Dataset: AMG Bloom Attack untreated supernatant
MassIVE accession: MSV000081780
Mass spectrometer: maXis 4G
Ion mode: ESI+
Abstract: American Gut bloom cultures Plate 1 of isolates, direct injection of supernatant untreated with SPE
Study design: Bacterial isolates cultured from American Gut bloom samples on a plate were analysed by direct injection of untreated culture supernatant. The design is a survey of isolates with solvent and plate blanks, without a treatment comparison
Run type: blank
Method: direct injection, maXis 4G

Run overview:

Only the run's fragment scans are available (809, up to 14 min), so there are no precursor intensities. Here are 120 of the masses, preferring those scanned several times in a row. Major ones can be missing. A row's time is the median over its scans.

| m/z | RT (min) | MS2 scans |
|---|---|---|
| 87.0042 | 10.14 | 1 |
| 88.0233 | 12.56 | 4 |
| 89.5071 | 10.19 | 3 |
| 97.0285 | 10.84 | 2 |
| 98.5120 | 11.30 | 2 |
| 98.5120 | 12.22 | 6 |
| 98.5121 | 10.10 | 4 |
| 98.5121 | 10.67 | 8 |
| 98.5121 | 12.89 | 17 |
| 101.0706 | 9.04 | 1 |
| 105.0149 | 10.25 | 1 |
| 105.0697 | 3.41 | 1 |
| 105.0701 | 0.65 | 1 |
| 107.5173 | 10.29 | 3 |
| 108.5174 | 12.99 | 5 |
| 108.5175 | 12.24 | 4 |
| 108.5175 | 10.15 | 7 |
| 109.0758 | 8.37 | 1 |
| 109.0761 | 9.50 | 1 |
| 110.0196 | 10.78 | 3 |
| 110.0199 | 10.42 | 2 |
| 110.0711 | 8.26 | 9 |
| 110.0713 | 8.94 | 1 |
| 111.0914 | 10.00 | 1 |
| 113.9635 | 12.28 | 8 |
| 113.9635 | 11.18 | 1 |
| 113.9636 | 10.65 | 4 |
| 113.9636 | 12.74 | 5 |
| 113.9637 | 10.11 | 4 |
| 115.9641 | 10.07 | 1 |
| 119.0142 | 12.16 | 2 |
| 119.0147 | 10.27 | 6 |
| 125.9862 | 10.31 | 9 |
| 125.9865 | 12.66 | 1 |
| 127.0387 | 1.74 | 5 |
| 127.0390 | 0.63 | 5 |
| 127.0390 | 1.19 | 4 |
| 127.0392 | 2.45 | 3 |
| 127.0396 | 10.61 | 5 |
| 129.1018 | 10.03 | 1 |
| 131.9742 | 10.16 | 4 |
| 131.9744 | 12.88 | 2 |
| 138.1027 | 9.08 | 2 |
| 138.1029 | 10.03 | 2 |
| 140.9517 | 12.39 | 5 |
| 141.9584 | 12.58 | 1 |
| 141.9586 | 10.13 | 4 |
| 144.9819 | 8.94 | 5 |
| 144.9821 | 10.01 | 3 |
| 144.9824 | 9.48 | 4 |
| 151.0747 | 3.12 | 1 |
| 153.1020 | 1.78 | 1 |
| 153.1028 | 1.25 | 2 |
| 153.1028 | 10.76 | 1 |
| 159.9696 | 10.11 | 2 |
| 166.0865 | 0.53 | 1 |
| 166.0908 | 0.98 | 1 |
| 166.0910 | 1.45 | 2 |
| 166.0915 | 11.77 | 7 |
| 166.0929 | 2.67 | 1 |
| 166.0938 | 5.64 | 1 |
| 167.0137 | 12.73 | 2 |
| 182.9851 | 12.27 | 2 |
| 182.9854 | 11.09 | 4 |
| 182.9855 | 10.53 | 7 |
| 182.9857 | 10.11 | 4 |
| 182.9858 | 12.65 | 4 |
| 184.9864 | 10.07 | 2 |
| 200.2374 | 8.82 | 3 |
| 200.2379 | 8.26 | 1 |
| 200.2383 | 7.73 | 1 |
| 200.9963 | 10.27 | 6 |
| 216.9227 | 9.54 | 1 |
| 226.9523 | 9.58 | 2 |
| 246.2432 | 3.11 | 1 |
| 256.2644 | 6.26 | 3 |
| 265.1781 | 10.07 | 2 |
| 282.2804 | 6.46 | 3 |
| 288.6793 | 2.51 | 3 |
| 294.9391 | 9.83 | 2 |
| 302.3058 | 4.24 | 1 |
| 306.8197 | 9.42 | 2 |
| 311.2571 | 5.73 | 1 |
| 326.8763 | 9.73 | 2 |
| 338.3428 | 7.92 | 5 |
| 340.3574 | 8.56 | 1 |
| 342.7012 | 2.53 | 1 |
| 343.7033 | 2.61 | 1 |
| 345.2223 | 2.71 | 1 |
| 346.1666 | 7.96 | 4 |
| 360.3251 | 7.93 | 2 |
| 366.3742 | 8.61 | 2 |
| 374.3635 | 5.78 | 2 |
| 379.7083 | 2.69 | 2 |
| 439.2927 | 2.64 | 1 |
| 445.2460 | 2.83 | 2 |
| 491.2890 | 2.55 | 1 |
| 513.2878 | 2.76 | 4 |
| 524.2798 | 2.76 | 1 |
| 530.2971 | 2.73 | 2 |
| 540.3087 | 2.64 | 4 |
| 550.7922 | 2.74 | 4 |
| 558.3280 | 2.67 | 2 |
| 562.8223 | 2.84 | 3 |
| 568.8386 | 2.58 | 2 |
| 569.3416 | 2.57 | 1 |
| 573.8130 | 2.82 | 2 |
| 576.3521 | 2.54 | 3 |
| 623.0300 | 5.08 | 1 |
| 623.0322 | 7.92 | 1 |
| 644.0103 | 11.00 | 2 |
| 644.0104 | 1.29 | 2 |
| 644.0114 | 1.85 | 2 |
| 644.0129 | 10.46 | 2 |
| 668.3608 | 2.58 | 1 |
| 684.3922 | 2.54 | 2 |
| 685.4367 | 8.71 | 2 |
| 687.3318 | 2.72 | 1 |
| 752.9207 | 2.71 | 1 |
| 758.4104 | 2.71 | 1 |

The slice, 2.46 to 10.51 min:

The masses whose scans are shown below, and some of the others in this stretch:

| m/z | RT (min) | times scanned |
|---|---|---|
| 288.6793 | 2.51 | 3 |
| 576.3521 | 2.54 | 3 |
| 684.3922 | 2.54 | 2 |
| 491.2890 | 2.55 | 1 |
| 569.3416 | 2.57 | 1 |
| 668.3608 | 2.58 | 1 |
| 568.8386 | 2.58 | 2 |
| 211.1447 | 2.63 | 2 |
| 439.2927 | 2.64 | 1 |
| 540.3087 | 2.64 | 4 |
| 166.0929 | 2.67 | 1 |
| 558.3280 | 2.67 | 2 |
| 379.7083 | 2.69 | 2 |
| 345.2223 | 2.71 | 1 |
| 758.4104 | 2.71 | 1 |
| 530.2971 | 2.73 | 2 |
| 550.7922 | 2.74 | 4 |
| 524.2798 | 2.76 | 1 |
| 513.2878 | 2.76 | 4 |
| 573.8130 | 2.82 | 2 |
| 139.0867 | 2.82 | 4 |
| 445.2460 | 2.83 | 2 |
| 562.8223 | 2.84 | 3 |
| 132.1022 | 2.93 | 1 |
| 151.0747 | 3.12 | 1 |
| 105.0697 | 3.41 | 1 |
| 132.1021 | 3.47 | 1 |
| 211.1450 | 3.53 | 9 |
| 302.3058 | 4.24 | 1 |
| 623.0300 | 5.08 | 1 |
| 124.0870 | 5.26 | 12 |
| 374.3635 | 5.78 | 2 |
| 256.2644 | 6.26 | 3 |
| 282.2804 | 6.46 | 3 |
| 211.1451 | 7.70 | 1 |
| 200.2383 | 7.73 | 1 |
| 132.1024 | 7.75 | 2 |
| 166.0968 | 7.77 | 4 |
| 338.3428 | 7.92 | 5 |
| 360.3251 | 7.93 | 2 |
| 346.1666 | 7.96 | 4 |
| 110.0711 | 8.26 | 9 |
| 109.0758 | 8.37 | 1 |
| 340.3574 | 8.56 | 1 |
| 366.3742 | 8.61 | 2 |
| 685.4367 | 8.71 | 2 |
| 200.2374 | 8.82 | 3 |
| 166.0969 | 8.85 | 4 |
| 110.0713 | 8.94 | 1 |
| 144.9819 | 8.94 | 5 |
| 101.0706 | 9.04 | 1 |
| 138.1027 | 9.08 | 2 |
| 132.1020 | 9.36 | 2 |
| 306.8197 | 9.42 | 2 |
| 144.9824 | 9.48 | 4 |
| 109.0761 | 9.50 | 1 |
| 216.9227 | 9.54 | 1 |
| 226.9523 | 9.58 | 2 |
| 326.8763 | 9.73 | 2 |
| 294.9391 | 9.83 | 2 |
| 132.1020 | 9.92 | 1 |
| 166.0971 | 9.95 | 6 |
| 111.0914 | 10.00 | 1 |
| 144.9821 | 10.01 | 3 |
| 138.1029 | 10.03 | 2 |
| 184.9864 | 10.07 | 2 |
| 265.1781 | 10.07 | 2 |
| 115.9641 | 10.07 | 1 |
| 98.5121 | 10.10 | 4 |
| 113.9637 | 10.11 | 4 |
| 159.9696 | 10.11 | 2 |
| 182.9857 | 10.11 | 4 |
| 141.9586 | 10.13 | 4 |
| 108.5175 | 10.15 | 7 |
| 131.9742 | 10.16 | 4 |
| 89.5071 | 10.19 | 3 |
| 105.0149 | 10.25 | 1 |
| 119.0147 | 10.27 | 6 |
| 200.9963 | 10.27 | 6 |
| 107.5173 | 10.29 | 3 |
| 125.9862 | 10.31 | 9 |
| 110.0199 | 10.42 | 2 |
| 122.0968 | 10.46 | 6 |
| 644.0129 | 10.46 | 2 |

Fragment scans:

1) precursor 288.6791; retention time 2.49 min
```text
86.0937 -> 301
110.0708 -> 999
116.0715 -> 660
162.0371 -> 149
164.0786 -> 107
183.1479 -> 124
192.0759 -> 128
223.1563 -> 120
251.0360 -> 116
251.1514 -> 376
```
Unknown.

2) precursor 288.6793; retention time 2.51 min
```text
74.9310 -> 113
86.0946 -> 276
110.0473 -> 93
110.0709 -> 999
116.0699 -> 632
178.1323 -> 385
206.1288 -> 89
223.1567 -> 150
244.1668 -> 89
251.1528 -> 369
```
No annotation.

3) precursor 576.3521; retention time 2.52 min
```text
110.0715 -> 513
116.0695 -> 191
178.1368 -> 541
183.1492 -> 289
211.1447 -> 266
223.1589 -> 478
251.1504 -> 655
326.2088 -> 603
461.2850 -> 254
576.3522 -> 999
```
C28H46N7O6+; most likely C28H45N7O6 as [M+H]+. No structure assigned. Class: Polypeptides.
Peak assignments:
  576.3522 = C28H46N7O6+ precursor
  461.2850 = C23H37N6O4+
  211.1447 = C11H19N2O2+
  183.1492 = C10H19N2O+
  110.0715 = C5H8N3+
Ranked candidates for C28H45N7O6 [M+H]+:
  13% CC(C)CC(NC(=O)C1CCCN1C(=O)C(CC(C)C)NC(=O)C(N)Cc1cnc[nH]1)C(=O)N1CCCC1C(=O)O
  4% CCC(C)C(NC(=O)C1CCCN1C(=O)C(NC(=O)C(N)Cc1cnc[nH]1)C(C)CC)C(=O)N1CCCC1C(=O)O (in silico)
  3% CCC(C)C(NC(=O)C(N)Cc1cnc[nH]1)C(=O)N1CCCC1C(=O)NC(CC(C)C)C(=O)N1CCCC1C(=O)O (in silico)
  80% other

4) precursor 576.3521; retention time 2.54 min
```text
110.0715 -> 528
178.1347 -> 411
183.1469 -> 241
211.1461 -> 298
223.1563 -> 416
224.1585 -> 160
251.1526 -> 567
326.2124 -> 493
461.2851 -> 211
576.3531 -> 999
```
C28H46N7O6+; most likely C28H45N7O6 as [M+H]+. No structure assigned. Class: Polypeptides.
Peak assignments:
  576.3531 = C28H46N7O6+ precursor
  461.2851 = C23H37N6O4+
  326.2124 = C21H28NO2+
  251.1526 = C14H21NO3+•
  223.1563 = C11H19N4O+
  178.1347 = C10H16N3+
  110.0715 = C5H8N3+
Ranked candidates for C28H45N7O6 [M+H]+:
  13% CC(C)CC(NC(=O)C1CCCN1C(=O)C(CC(C)C)NC(=O)C(N)Cc1cnc[nH]1)C(=O)N1CCCC1C(=O)O
  4% CCC(C)C(NC(=O)C1CCCN1C(=O)C(NC(=O)C(N)Cc1cnc[nH]1)C(C)CC)C(=O)N1CCCC1C(=O)O (in silico)
  3% CCC(C)C(NC(=O)C(N)Cc1cnc[nH]1)C(=O)N1CCCC1C(=O)NC(CC(C)C)C(=O)N1CCCC1C(=O)O (in silico)
  80% other

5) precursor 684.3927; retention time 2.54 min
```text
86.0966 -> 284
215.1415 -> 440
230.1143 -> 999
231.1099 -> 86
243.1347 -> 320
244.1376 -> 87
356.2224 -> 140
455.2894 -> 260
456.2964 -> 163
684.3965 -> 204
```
C31H54N7O10+; most likely C31H53N7O10 as [M+H]+. No structure assigned. Class: Carboxylic acids and derivatives.
Peak assignments:
  684.3965 = C31H54N7O10+ precursor
  356.2224 = C22H30NO3+
  231.1099 = C8H15N4O4+
  215.1415 = C13H17N3+•
  86.0966 = C5H12N+

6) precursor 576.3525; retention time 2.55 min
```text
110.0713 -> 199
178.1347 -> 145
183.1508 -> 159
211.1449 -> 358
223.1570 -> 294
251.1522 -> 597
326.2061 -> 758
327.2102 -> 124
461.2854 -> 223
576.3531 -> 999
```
C28H46N7O6+; most likely C28H45N7O6 as [M+H]+. No structure assigned. Class: Polypeptides.
Peak assignments:
  576.3531 = C28H46N7O6+ precursor
  461.2854 = C23H37N6O4+
  251.1522 = C14H21NO3+•
  211.1449 = C11H19N2O2+
  178.1347 = C10H16N3+
  110.0713 = C5H8N3+
Ranked candidates for C28H45N7O6 [M+H]+:
  13% CC(C)CC(NC(=O)C1CCCN1C(=O)C(CC(C)C)NC(=O)C(N)Cc1cnc[nH]1)C(=O)N1CCCC1C(=O)O
  4% CCC(C)C(NC(=O)C1CCCN1C(=O)C(NC(=O)C(N)Cc1cnc[nH]1)C(C)CC)C(=O)N1CCCC1C(=O)O (in silico)
  3% CCC(C)C(NC(=O)C(N)Cc1cnc[nH]1)C(=O)N1CCCC1C(=O)NC(CC(C)C)C(=O)N1CCCC1C(=O)O (in silico)
  80% other

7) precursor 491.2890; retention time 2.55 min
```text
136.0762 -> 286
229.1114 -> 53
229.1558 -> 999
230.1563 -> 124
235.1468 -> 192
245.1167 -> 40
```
C25H39N4O6+; most likely C25H38N4O6 as [M+H]+. No structure assigned.
Peak assignments:
  245.1167 = C15H17O3+
  235.1468 = C18H19+
  229.1558 = C11H21N2O3+
  136.0762 = C8H10NO+
Ranked candidates for C25H38N4O6 [M+H]+:
  46% tyrosyl-l-valyl-l-prolyl-l-leucine, CC(C)CC(NC(=O)C1CCCN1C(=O)C(NC(=O)C(N)Cc1ccc(O)cc1)C(C)C)C(=O)O
  9% CCC(C)C(NC(=O)C1CCCN1C(=O)C(NC(=O)C(N)Cc1ccc(O)cc1)C(C)C)C(=O)O (in silico)
  45% other

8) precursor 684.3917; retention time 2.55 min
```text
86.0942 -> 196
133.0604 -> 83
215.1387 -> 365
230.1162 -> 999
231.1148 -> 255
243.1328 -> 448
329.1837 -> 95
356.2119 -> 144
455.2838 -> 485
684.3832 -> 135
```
C31H54N7O10+; most likely C31H53N7O10 as [M+H]+. No structure assigned. Class: Carboxylic acids and derivatives.
Peak assignments:
  215.1387 = C10H19N2O3+
  133.0604 = C4H9N2O3+

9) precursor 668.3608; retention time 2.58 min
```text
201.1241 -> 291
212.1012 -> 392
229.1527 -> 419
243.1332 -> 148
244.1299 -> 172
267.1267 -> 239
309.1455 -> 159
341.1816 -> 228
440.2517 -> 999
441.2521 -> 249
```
C30H50N7O10+; most likely C30H49N7O10 as [M+H]+. No structure assigned. A better scan would help confirm this.
Peak assignments:
  267.1267 = C17H17NO2+•
  243.1332 = C11H19N2O4+
  201.1241 = C9H17N2O3+

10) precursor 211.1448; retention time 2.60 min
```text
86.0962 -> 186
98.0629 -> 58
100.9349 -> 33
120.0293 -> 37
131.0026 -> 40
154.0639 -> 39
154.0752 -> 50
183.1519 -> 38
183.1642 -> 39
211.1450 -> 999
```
C11H19N2O2+; most likely C11H18N2O2 as [M+H]+. No structure assigned.

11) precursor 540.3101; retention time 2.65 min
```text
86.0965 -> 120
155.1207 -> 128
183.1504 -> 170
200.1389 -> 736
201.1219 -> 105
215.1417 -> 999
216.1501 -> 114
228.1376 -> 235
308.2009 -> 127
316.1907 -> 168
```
Fragments with one fitting formula: 86.0965 C5H12N+.

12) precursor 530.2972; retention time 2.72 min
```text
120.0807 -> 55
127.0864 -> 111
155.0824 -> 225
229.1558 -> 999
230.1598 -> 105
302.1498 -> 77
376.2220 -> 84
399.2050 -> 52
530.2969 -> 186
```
C27H40N5O6+; most likely C27H39N5O6 as [M+H]+. No structure assigned. Class: Polypeptides.
Peak assignments:
  530.2969 = C27H40N5O6+ precursor
  376.2220 = C20H30N3O4+
  302.1498 = C16H20N3O3+
  229.1558 = C11H21N2O3+
  155.0824 = C7H11N2O2+
  127.0864 = C6H11N2O+
  120.0807 = C8H10N+
Ranked candidates for C27H39N5O6 [M+H]+:
  49% CCC(C)C(NC(=O)C1CCCN1C(=O)C(Cc1ccccc1)NC(=O)C1CCCN1C(=O)CN)C(=O)O
  21% CC(C)CC(NC(=O)C1CCCN1C(=O)C(Cc1ccccc1)NC(=O)C1CCCN1C(=O)CN)C(=O)O
  30% other

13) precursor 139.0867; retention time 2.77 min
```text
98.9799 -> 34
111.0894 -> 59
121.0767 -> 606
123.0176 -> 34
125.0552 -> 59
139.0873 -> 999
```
C7H11N2O+; most likely C7H10N2O as [M+H]+. No structure assigned.
Peak assignments:
  139.0873 = C7H11N2O+ precursor
  121.0767 = C7H9N2+ loss of H2O
Ranked candidates for C7H10N2O [M+H]+:
  18% 2-(4,5-dihydro-1H-imidazol-2-yl)but-3-enal, C=CC(C=O)C1=NCCN1
  5% (5-cyclopropyl-1H-imidazol-2-yl)methanol, OCc1ncc(C2CC2)[nH]1
  77% other

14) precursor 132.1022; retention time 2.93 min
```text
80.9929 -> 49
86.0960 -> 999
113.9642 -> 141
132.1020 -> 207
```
C6H14NO2+; most likely C6H13NO2 as [M+H]+. No structure assigned. Class: Carboxylic acids and derivatives.
Peak assignments:
  132.1020 = C6H14NO2+ precursor
  86.0960 = C5H12N+ loss of CH2O2
Ranked candidates for C6H13NO2 [M+H]+:
  30% Leucine, CC(C)CC(N)C(=O)O
  6% Isoleucine, CCC(C)C(N)C(=O)O
  64% other

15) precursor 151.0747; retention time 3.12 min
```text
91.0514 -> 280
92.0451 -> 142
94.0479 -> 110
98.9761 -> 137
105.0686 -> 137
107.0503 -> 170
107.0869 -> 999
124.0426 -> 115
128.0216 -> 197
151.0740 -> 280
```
Mass differences fit CH2O2 to 105.0686. Fragments with one fitting formula: 107.0503 C7H7O+.

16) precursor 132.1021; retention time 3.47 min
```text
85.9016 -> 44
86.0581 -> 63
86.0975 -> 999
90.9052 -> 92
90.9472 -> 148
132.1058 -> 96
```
C6H14NO2+; most likely C6H13NO2 as [M+H]+. No structure assigned.
Peak assignments:
  86.0975 = C5H12N+ loss of CH2O2

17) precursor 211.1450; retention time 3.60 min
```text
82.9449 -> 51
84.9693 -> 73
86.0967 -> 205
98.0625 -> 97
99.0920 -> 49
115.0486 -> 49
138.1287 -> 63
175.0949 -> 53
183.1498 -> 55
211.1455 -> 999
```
Composition C11H19N2O2+; not identified further.
Peak assignments:
  211.1455 = C11H19N2O2+ precursor
  183.1498 = C10H19N2O+ loss of CO
  138.1287 = C9H16N+ loss of C2H3NO2
  99.0920 = C5H11N2+
  86.0967 = C5H12N+
Ranked candidates for C11H18N2O2 [M+H]+:
  15% Cyclo(proline-leucine), CC(C)CC1NC(=O)C2CCCN2C1=O
  8% CCCCC1NC(=O)C2CCCN2C1=O
  77% other

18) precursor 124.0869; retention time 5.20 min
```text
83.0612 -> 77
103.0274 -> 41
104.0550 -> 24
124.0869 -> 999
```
Composition C6H10N3+; not identified further.
Peak assignments:
  124.0869 = C6H10N3+ precursor
  83.0612 = C4H7N2+ loss of C2H3N

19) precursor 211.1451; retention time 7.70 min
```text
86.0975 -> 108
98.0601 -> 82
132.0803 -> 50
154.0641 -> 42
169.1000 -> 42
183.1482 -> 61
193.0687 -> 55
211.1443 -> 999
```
Composition C11H19N2O2+; not identified further.
Peak assignments:
  211.1443 = C11H19N2O2+ precursor
  183.1482 = C10H19N2O+ loss of CO
  132.0803 = C9H10N+
  98.0601 = C5H8NO+
  86.0975 = C5H12N+

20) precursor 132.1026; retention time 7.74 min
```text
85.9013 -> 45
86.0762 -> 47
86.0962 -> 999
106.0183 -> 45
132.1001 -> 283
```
C6H14NO2+; most likely C6H13NO2 as [M+H]+. No structure assigned.
Peak assignments:
  86.0962 = C5H12N+ loss of CH2O2
Ranked candidates for C6H13NO2 [M+H]+:
  26% Isoleucine, CCC(C)C(N)C(=O)O
  5% Leucine, CC(C)CC(N)C(=O)O
  69% other

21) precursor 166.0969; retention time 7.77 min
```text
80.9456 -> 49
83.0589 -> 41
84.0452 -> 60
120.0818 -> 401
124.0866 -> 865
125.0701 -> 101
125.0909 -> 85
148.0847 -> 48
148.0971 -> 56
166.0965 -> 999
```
C8H12N3O+; most likely C8H11N3O as [M+H]+. No structure assigned.
Peak assignments:
  166.0965 = C8H12N3O+ precursor
  125.0701 = C6H9N2O+ loss of C2H3N
  124.0866 = C6H10N3+ loss of C2H2O
  84.0452 = C4H6NO+ loss of C4H6N2
Ranked candidates for C8H11N3O [M+H]+:
  8% N-(2,5-dimethylpyrimidin-4-yl)acetamide, CC(=O)Nc1nc(C)ncc1C (in silico)
  3% N-(4,6-dimethylpyrimidin-2-yl)acetamide, CC(=O)Nc1nc(C)cc(C)n1
  89% other

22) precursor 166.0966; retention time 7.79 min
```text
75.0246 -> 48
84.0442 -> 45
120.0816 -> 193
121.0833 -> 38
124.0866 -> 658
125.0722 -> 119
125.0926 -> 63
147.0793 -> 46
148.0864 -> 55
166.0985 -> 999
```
C8H12N3O+; most likely C8H11N3O as [M+H]+. No structure assigned.
Peak assignments:
  166.0985 = C8H12N3O+ precursor
  148.0864 = C8H10N3+ loss of H2O
  124.0866 = C6H10N3+ loss of C2H2O
  84.0442 = C4H6NO+ loss of C4H6N2
Ranked candidates for C8H11N3O [M+H]+:
  5% N-(4,6-dimethylpyrimidin-2-yl)acetamide, CC(=O)Nc1nc(C)cc(C)n1
  5% N-(2,5-dimethylpyrimidin-4-yl)acetamide, CC(=O)Nc1nc(C)ncc1C (in silico)
  90% other

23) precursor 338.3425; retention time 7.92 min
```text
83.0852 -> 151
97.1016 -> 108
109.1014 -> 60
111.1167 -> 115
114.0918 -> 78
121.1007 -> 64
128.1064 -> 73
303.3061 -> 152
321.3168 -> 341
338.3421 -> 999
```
[M+H]+ of FA 22:1 amide, C22H43NO; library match, given at the level the spectrum supports.
Peak assignments:
  338.3421 = C22H44NO+ precursor
  321.3168 = C22H41O+ loss of NH3
  303.3061 = C22H39+ loss of H2O + NH3
  128.1064 = C7H14NO+
  121.1007 = C9H13+
  114.0918 = C6H12NO+
  111.1167 = C8H15+
  109.1014 = C8H13+
  97.1016 = C7H13+
  83.0852 = C6H11+

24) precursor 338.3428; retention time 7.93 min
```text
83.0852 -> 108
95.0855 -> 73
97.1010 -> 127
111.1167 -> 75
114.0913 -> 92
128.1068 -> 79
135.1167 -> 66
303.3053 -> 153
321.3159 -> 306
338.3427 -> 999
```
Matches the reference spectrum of FA 22:1 amide: C22H43NO, ion [M+H]+. Double-bond position and branching are not determined.
Peak assignments:
  338.3427 = C22H44NO+ precursor
  321.3159 = C22H41O+ loss of NH3
  303.3053 = C22H39+ loss of H2O + NH3
  135.1167 = C10H15+
  128.1068 = C7H14NO+
  114.0913 = C6H12NO+
  111.1167 = C8H15+
  97.1010 = C7H13+
  95.0855 = C7H11+
  83.0852 = C6H11+

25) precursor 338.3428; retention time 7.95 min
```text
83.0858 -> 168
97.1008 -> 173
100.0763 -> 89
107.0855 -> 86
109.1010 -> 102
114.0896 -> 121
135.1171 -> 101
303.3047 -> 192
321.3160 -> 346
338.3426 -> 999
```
C22H44NO+; most likely C22H43NO as [M+H]+. No structure assigned.
Peak assignments:
  338.3426 = C22H44NO+ precursor
  321.3160 = C22H41O+ loss of NH3
  303.3047 = C22H39+ loss of H2O + NH3
  135.1171 = C10H15+
  109.1010 = C8H13+
  107.0855 = C8H11+
  100.0763 = C5H10NO+
  97.1008 = C7H13+
  83.0858 = C6H11+

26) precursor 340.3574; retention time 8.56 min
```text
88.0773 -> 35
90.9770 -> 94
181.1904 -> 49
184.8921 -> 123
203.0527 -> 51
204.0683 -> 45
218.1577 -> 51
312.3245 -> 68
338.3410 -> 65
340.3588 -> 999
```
Mass differences fit C2H4 to 312.3245.

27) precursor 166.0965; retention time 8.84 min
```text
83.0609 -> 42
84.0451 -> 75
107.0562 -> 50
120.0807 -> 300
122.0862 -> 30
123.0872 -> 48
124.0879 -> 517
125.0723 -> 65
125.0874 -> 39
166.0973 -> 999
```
C8H12N3O+; most likely C8H11N3O as [M+H]+. No structure assigned.
Peak assignments:
  166.0973 = C8H12N3O+ precursor
  124.0879 = C6H10N3+ loss of C2H2O
  84.0451 = C4H6NO+ loss of C4H6N2
  83.0609 = C4H7N2+ loss of C4H5NO
Ranked candidates for C8H11N3O [M+H]+:
  8% N-(2,5-dimethylpyrimidin-4-yl)acetamide, CC(=O)Nc1nc(C)ncc1C (in silico)
  3% N-(4,6-dimethylpyrimidin-2-yl)acetamide, CC(=O)Nc1nc(C)cc(C)n1
  89% other

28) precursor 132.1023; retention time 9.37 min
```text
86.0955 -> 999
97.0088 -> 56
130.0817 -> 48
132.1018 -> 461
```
C6H14NO2+; most likely C6H13NO2 as [M+H]+. No structure assigned.
Peak assignments:
  132.1018 = C6H14NO2+ precursor
  86.0955 = C5H12N+ loss of CH2O2
Ranked candidates for C6H13NO2 [M+H]+:
  26% Isoleucine, CCC(C)C(N)C(=O)O
  5% Leucine, CC(C)CC(N)C(=O)O
  69% other

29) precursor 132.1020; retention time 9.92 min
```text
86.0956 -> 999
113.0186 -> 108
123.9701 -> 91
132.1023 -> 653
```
C6H14NO2+; most likely C6H13NO2 as [M+H]+. No structure assigned.
Peak assignments:
  132.1023 = C6H14NO2+ precursor
  86.0956 = C5H12N+ loss of CH2O2
Ranked candidates for C6H13NO2 [M+H]+:
  26% Isoleucine, CCC(C)C(N)C(=O)O
  4% Leucine, CC(C)CC(N)C(=O)O
  70% other

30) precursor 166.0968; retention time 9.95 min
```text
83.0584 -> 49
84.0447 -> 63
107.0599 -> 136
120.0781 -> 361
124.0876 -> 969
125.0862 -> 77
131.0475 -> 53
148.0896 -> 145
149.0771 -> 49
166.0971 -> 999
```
C8H12N3O+; most likely C8H11N3O as [M+H]+. No structure assigned.
Peak assignments:
  166.0971 = C8H12N3O+ precursor
  124.0876 = C6H10N3+ loss of C2H2O
  107.0599 = C6H7N2+ loss of C2H5NO
  84.0447 = C4H6NO+ loss of C4H6N2
Ranked candidates for C8H11N3O [M+H]+:
  11% N-(2,4-diaminophenyl)acetamide, CC(=O)Nc1ccc(N)cc1N
  89% other

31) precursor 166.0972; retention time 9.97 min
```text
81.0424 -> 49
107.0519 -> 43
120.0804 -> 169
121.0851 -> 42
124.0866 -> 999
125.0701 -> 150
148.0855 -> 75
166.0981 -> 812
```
C8H12N3O+; most likely C8H11N3O as [M+H]+. No structure assigned.
Peak assignments:
  166.0981 = C8H12N3O+ precursor
  125.0701 = C6H9N2O+ loss of C2H3N
  124.0866 = C6H10N3+ loss of C2H2O
Ranked candidates for C8H11N3O [M+H]+:
  8% N-(2,5-dimethylpyrimidin-4-yl)acetamide, CC(=O)Nc1nc(C)ncc1C (in silico)
  3% N-(4,6-dimethylpyrimidin-2-yl)acetamide, CC(=O)Nc1nc(C)cc(C)n1
  89% other

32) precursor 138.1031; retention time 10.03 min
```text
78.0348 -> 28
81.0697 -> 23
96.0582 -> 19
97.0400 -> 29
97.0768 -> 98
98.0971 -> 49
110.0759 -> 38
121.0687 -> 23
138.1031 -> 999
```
Composition C7H12N3+; not identified further.
Peak assignments:
  138.1031 = C7H12N3+ precursor
  98.0971 = C6H12N+ loss of CN2
  97.0768 = C5H9N2+ loss of C2H3N
  81.0697 = C6H9+ loss of CH3N3
  78.0348 = C5H4N+ loss of C2H8N2

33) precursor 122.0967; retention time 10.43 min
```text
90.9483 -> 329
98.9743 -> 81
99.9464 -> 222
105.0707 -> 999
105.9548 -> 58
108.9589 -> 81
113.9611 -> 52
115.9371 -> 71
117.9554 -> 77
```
Composition C8H12N+; not identified further.
Peak assignments:
  105.0707 = C8H9+ loss of NH3

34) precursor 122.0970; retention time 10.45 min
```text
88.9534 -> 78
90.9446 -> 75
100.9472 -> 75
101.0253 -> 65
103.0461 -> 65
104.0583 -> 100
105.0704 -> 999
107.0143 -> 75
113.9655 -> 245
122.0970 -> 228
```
Composition C8H12N+; not identified further.
Peak assignments:
  122.0970 = C8H12N+ precursor
  105.0704 = C8H9+ loss of NH3

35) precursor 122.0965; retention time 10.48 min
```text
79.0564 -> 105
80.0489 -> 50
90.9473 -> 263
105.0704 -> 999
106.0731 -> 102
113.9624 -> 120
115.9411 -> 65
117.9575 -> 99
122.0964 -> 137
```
Composition C8H12N+; not identified further.
Peak assignments:
  122.0964 = C8H12N+ precursor
  105.0704 = C8H9+ loss of NH3
  80.0489 = C5H6N+ loss of C3H6

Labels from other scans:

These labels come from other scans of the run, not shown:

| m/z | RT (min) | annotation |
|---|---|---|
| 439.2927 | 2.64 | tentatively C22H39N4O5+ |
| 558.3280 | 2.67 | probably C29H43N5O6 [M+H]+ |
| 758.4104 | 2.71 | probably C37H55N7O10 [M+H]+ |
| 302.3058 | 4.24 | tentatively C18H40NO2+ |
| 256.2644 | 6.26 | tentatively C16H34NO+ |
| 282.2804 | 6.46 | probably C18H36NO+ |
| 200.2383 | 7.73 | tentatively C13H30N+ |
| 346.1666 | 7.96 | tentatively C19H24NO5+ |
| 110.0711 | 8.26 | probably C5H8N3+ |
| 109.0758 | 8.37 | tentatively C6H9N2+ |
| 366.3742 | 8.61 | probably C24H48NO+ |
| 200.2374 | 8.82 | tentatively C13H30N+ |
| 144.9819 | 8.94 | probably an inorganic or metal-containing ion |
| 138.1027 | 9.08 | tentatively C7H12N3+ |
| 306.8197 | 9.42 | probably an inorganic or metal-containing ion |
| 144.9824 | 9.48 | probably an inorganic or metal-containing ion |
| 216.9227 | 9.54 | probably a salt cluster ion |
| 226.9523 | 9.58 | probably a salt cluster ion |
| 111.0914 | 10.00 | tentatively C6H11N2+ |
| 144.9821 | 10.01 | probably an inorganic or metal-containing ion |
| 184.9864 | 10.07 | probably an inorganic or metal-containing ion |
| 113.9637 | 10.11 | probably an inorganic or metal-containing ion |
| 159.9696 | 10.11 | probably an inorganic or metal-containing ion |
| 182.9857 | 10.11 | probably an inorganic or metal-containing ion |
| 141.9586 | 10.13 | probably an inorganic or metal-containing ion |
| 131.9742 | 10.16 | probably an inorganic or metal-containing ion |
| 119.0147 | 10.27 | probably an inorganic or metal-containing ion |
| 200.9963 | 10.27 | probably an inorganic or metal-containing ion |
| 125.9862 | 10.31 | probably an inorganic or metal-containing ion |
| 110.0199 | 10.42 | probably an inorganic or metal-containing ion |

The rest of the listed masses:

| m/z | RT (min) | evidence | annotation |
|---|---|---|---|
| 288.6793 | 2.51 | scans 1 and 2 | unknown |
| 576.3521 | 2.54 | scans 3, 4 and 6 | probably C28H45N7O6 [M+H]+ |
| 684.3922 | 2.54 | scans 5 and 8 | probably C31H53N7O10 [M+H]+ |
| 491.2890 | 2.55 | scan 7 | probably C25H38N4O6 [M+H]+ |
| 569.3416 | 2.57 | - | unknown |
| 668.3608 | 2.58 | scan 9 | probably C30H49N7O10 [M+H]+ |
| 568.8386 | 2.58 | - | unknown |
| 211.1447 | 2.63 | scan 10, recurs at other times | probably C11H18N2O2 [M+H]+ (perhaps background, or a peak's tail) |
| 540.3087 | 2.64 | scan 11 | unknown |
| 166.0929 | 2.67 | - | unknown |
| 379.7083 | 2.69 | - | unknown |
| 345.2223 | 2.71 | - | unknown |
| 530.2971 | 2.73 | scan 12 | probably C27H39N5O6 [M+H]+ |
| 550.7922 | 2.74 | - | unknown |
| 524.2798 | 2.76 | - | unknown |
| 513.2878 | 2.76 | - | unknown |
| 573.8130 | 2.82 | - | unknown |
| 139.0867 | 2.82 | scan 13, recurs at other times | probably C7H10N2O [M+H]+ (perhaps background, or a peak's tail) |
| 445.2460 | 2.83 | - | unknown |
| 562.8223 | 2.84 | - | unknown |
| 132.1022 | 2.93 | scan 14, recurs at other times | probably C6H13NO2 [M+H]+ (perhaps background, or a peak's tail) |
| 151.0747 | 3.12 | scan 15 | unknown |
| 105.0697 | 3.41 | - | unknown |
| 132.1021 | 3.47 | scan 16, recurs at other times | probably C6H13NO2 [M+H]+ (perhaps background, or a peak's tail) |
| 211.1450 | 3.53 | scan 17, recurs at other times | C11H19N2O2+ (perhaps background, or a peak's tail) |
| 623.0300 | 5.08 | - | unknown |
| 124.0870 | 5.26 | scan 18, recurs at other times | C6H10N3+ (perhaps background, or a peak's tail) |
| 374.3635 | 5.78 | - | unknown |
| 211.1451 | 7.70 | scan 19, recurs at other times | C11H19N2O2+ (perhaps background, or a peak's tail) |
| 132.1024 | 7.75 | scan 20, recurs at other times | probably C6H13NO2 [M+H]+ (perhaps background, or a peak's tail) |
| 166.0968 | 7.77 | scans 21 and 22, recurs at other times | probably C8H11N3O [M+H]+ (perhaps background, or a peak's tail) |
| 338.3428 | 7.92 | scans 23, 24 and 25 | putatively FA 22:1 amide, C22H43NO [M+H]+, usually a lab contaminant |
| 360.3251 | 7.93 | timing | probably [M+Na]+ of the molecule that gives 338.3428 (putatively FA 22:1 amide), usually a lab contaminant |
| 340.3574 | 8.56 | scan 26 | unknown |
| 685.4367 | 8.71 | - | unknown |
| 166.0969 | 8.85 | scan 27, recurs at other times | probably C8H11N3O [M+H]+ (perhaps background, or a peak's tail) |
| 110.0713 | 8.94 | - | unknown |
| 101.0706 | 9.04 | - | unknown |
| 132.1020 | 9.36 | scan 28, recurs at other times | probably C6H13NO2 [M+H]+ (perhaps background, or a peak's tail) |
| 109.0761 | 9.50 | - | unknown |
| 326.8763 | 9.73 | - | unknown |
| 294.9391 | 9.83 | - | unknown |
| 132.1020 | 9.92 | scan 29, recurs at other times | probably C6H13NO2 [M+H]+ (perhaps background, or a peak's tail) |
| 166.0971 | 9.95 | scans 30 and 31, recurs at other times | probably C8H11N3O [M+H]+ (perhaps background, or a peak's tail) |
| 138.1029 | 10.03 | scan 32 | C7H12N3+ |
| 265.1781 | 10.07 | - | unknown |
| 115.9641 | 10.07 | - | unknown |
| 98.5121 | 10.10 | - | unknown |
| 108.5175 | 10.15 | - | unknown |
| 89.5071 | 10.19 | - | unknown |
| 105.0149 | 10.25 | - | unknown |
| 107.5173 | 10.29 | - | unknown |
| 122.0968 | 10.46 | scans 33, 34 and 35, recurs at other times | C8H12N+ (perhaps background, or a peak's tail) |
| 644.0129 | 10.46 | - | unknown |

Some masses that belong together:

- At 7.92 min, 2 masses probably come from one molecule, putatively FA 22:1 amide (C22H43NO), usually a lab contaminant: 338.3428 [M+H]+ and 360.3251 [M+Na]+.